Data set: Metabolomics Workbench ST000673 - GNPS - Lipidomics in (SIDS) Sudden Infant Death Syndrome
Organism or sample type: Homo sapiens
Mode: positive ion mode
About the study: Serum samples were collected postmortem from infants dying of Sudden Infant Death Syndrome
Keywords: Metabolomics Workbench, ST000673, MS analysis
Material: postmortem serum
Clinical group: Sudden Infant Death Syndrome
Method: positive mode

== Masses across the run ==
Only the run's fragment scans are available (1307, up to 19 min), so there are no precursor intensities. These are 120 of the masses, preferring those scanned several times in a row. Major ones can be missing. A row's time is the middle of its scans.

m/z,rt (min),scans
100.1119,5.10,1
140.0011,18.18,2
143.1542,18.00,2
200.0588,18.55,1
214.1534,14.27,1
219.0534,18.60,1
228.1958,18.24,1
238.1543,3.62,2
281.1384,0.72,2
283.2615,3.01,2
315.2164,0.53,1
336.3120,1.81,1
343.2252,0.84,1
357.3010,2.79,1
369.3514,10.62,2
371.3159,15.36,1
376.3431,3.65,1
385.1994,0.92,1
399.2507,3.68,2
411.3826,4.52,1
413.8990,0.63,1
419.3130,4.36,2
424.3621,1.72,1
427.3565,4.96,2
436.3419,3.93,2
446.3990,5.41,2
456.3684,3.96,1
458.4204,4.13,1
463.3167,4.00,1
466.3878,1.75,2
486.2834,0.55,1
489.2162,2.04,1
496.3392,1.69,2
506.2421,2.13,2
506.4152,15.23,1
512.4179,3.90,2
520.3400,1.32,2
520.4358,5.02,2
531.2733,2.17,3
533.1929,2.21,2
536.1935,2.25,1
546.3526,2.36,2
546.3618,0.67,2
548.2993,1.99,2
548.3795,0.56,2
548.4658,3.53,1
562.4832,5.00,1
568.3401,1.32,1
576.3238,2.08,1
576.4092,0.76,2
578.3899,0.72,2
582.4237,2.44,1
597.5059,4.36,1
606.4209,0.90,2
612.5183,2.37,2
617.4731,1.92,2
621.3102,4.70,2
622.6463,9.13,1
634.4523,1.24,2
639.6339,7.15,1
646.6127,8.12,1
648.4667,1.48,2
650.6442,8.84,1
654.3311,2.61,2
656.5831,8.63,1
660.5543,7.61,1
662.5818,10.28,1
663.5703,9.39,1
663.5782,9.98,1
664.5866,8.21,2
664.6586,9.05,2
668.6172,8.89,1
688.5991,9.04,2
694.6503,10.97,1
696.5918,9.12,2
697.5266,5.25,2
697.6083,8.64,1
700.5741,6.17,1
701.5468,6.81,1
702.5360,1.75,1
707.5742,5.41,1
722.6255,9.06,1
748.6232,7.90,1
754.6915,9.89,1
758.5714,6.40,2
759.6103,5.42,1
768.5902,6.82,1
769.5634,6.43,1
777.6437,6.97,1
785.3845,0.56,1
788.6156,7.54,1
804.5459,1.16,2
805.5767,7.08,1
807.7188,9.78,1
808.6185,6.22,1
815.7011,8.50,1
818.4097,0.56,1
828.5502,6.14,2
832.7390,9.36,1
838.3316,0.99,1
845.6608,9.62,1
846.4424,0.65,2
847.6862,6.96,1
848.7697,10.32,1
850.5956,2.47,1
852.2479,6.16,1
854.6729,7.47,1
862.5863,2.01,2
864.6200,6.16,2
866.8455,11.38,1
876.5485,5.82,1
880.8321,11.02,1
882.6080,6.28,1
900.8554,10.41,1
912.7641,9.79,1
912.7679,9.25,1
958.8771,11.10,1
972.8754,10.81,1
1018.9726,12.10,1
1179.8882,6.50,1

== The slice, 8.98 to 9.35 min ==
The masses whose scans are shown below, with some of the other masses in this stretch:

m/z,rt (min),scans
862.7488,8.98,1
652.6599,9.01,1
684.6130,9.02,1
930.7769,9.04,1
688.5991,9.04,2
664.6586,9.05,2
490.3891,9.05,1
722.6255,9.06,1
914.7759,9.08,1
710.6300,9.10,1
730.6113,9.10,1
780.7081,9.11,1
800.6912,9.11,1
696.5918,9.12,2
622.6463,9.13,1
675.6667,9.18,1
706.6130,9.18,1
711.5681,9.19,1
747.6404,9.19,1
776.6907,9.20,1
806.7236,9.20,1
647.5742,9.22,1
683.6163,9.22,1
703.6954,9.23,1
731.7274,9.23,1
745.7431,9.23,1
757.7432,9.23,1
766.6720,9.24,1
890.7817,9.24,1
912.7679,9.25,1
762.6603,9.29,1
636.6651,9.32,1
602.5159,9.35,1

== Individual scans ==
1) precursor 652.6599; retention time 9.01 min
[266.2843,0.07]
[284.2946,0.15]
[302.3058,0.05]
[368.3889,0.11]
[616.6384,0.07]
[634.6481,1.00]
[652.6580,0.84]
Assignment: Cer 42:0;O2, C42H85NO3, [M+H]+ (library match).
Fragment ions:
- 266.2843 C18H36N+
- 284.2946 C18H38NO+
- 302.3058 C18H40NO2+
- 368.3889 C24H50NO+
- 616.6384 C42H82NO+
- 634.6481 C42H84NO2+
- 652.6580 precursor

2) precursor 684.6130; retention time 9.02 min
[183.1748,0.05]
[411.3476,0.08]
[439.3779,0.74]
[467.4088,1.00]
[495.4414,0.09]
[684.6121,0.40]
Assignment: triacylglycerol; TG 38:0; C41H78O6; [M+NH4]+. Only the total of carbons and double bonds is known.
Fragment ions:
- 183.1748 C12H23O+
- 411.3476 C25H47O4+
- 439.3779 C27H51O4+
- 467.4088 C29H55O4+
- 495.4414 C31H59O4+
- 684.6121 precursor

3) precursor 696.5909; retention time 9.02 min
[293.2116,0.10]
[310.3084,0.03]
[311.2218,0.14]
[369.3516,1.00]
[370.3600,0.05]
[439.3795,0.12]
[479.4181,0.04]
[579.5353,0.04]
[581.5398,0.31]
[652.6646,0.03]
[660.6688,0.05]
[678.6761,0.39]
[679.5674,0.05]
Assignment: Composition C45H78NO4+; not identified further. Class: Steroids and steroid derivatives.
Fragment ions:
- 293.2116 C18H29O3+
- 311.2218 C18H31O4+
- 369.3516 C27H45+
- 439.3795 C27H51O4+
- 679.5674 C45H75O4+

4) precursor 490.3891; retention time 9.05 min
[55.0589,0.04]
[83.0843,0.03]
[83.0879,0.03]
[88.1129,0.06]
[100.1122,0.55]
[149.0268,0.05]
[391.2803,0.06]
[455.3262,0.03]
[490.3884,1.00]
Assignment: Ion C30H52NO4+, likely [M+H]+ of C30H51NO4; structure open.
Fragment ions:
- 88.1129 C5H14N+
- 100.1122 C6H14N+
- 490.3884 precursor

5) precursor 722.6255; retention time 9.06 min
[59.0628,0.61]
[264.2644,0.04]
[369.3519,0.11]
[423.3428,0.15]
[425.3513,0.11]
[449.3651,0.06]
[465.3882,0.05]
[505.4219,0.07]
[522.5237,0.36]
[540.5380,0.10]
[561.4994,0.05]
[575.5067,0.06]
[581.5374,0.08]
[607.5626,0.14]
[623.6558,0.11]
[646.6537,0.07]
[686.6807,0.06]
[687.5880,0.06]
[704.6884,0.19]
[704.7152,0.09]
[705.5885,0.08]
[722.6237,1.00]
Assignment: Tentative composition C44H84NO6+. This scan alone may not settle the call.

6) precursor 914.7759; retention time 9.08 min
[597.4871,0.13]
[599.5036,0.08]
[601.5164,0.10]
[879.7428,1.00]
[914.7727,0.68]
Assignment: Losses from the precursor: H2O + NH3 to 879.7428. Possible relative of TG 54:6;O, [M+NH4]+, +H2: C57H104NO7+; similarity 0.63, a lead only.

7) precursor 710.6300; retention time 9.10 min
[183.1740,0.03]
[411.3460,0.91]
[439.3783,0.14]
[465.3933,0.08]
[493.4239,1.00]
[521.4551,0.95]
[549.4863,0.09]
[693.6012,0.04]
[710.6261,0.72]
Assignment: Lipid: TG 40:1 (C43H80O6, [M+NH4]+).
Fragment ions:
- 411.3460 C25H47O4+
- 439.3783 C27H51O4+
- 465.3933 C29H53O4+
- 493.4239 C31H57O4+
- 521.4551 C33H61O4+
- 549.4863 C35H65O4+
- 710.6261 precursor

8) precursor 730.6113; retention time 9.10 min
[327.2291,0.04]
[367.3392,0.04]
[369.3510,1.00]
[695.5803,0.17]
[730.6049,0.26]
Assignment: Likely the lipid CE 22:6;O (C49H76O3, [M+NH4]+).
Fragment ions:
- 369.3510 C27H45+
- 695.5803 C49H75O2+

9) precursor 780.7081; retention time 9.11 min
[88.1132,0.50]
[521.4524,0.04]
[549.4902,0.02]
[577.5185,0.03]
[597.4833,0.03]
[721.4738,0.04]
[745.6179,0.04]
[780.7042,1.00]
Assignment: Composition C48H94NO6+; not identified further. This scan alone may not settle the call.

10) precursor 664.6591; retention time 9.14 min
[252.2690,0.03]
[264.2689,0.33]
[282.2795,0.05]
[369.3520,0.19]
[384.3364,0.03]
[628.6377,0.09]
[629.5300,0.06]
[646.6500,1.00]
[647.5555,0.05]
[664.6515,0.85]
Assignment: [M+H]+ of Cer 18:1;O2/25:0, C43H85NO3 (rule-based lipid annotation).
Fragment ions:
- 264.2689 C18H34N+
- 282.2795 C18H36NO+
- 628.6377 C43H82NO+
- 646.6500 C43H84NO2+

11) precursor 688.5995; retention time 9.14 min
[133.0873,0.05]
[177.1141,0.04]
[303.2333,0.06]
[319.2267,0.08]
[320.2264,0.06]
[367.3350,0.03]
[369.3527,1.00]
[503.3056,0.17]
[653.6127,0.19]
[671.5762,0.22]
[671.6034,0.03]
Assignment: Lipid: CE 20:5 (C47H74O2, [M+NH4]+).
Fragment ions:
- 303.2333 C20H31O2+
- 369.3527 C27H45+
- 671.5762 C47H75O2+

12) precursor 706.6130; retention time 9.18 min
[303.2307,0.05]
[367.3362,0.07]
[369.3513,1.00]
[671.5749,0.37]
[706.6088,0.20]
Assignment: [M+NH4]+ of CE 20:4;O, C47H76O3.
Fragment ions:
- 303.2307 C20H31O2+
- 367.3362 C27H43+
- 369.3513 C27H45+
- 671.5749 C47H75O2+
- 706.6088 precursor

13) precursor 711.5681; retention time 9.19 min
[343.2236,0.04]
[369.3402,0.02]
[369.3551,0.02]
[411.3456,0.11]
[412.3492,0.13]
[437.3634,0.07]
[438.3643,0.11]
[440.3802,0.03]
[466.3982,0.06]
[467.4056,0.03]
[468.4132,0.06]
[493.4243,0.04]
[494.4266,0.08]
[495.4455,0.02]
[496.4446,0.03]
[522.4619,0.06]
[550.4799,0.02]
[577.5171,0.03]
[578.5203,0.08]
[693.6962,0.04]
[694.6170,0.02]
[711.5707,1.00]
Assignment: Elutes with scan 12, and the two masses fit one molecule, C47H76O3, as [M+NH4]+ there and [M+Na]+ here. That would make the ion C47H76NaO3+.

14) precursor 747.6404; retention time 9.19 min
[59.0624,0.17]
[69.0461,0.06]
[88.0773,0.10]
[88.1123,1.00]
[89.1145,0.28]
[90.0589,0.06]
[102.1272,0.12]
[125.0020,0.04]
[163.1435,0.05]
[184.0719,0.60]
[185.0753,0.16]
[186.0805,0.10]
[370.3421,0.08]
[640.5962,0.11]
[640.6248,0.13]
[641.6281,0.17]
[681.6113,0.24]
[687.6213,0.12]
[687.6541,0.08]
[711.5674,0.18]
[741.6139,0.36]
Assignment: Level 3: SM 37:0;O2 | C42H87N2O6P | [M+H]+.
Fragment ions:
- 88.1123 C5H14N+
- 102.1272 C6H16N+
- 163.1435 C7H19N2O2+

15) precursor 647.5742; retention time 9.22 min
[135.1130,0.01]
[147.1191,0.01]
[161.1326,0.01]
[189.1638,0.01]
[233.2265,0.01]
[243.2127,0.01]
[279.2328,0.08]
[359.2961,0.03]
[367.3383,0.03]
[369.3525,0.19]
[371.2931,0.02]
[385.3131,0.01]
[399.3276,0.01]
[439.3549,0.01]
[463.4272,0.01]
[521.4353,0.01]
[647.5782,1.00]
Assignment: A weak lead: CE 18:3, C45H74O2, [M+H]+.
Fragment ions:
- 161.1326 C12H17+
- 279.2328 C18H31O2+
- 359.2961 C24H39O2+
- 367.3383 C27H43+
- 369.3525 C27H45+
- 371.2931 C25H39O2+
- 439.3549 C30H47O2+
- 647.5782 precursor

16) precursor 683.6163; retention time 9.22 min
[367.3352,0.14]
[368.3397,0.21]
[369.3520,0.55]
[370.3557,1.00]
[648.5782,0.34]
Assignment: Tentative composition C45H80NO3+. What was isolated is the M+1 isotope of that ion.

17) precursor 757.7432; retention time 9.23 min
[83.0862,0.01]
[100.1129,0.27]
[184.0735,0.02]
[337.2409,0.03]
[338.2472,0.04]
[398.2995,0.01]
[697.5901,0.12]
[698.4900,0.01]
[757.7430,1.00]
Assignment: Small ions: 100.1129 C6H14N+, 83.0862 C6H11+.

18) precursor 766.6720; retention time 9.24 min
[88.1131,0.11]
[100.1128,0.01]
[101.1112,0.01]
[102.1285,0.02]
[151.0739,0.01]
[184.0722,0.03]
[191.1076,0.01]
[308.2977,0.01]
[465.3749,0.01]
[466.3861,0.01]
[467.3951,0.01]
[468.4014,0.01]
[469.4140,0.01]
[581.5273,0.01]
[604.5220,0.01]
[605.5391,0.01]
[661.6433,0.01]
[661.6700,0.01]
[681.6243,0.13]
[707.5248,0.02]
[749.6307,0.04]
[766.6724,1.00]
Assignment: Small ions: 102.1285 C6H16N+, 100.1128 C6H14N+.

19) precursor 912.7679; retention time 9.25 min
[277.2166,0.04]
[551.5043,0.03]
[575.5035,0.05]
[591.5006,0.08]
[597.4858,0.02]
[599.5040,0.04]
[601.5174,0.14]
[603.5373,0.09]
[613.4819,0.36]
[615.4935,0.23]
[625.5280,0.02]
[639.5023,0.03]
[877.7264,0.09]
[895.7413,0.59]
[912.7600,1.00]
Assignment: Tentative composition C57H102NO7+.
Fragment ions:
- 277.2166 C18H29O2+
- 551.5043 C35H67O4+
- 575.5035 C37H67O4+
- 591.5006 C37H67O5+
- 599.5040 C39H67O4+
- 601.5174 C39H69O4+
- 603.5373 C39H71O4+
- 613.4819 C39H65O5+
- 639.5023 C41H67O5+
- 877.7264 C57H97O6+
- 895.7413 C57H99O7+
- 912.7600 precursor

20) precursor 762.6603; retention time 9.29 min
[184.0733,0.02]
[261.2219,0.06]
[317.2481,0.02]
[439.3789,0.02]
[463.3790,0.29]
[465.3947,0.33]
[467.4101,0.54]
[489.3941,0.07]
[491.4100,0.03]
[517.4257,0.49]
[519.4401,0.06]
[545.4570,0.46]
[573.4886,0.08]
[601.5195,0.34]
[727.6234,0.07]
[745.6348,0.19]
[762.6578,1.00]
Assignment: Lipid: TG 44:3 (C47H84O6, [M+NH4]+).
Fragment ions:
- 261.2219 C18H29O+
- 317.2481 C21H33O2+
- 463.3790 C29H51O4+
- 465.3947 C29H53O4+
- 467.4101 C29H55O4+
- 489.3941 C31H53O4+
- 491.4100 C31H55O4+
- 517.4257 C33H57O4+
- 519.4401 C33H59O4+
- 545.4570 C35H61O4+
- 573.4886 C37H65O4+
- 601.5195 C39H69O4+
- 727.6234 C47H83O5+
- 745.6348 C47H85O6+
- 762.6578 precursor

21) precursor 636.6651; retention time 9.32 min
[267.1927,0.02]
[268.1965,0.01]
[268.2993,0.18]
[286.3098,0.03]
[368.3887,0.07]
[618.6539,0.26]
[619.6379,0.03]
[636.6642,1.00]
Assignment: [M+H]+ of C42H85NO2; a weak lead is N-[(2S,3R)-3-hydroxyoctadecan-2-yl]tetracosanamide, CCCCCCCCCCCCCCCCCCCCCCCC(=O)NC(C)C(O)CCCCCCCCCCCCCCC or something close to it.
Fragment ions:
- 268.2993 C18H38N+
- 286.3098 C18H40NO+
- 368.3887 C24H50NO+
- 618.6539 C42H84NO+
- 619.6379 C42H83O2+
- 636.6642 precursor

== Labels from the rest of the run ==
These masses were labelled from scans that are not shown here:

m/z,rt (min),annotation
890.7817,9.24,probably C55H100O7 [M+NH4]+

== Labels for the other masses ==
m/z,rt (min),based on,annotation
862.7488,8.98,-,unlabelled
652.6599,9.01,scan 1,"putatively Cer 42:0;O2, C42H85NO3 [M+H]+"
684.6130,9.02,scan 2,"TG 38:0, C41H78O6 [M+NH4]+"
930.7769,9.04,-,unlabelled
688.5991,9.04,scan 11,"CE 20:5, C47H74O2 [M+NH4]+"
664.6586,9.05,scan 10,"Cer 18:1;O2/25:0, C43H85NO3 [M+H]+"
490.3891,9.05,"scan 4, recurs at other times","probably C30H51NO4 [M+H]+ (perhaps background, or a peak's tail)"
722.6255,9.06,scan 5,tentatively C44H84NO6+
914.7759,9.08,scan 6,unlabelled
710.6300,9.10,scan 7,"TG 40:1, C43H80O6 [M+NH4]+"
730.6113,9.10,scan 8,"likely CE 22:6;O, C49H76O3 [M+NH4]+"
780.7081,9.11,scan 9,probably C48H94NO6+
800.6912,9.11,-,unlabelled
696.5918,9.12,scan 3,C45H78NO4+
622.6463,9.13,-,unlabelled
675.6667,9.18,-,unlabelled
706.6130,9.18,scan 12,"CE 20:4;O, C47H76O3 [M+NH4]+"
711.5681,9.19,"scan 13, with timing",probably [M+Na]+ of the molecule that gives 706.6130 (CE 20:4;O)
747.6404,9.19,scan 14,"SM 37:0;O2, C42H87N2O6P [M+H]+"
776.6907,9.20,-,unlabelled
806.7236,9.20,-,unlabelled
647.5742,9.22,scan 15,"tentatively CE 18:3, C45H74O2 [M+H]+"
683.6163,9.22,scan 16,perhaps an isotope peak of C45H80NO3+
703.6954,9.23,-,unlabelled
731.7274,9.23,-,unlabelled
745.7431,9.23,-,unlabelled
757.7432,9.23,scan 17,unlabelled
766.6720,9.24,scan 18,unlabelled
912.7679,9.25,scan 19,tentatively C57H102NO7+
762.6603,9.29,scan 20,"TG 44:3, C47H84O6 [M+NH4]+"
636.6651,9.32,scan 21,"tentatively N-[(2S,3R)-3-hydroxyoctadecan-2-yl]tetracosanamide or an isomer, C42H85NO2 [M+H]+"
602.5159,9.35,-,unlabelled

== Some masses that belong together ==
- At 9.18 min, 2 masses probably come from one molecule, CE 20:4;O (C47H76O3): 706.6130 [M+NH4]+ and 711.5681 [M+Na]+.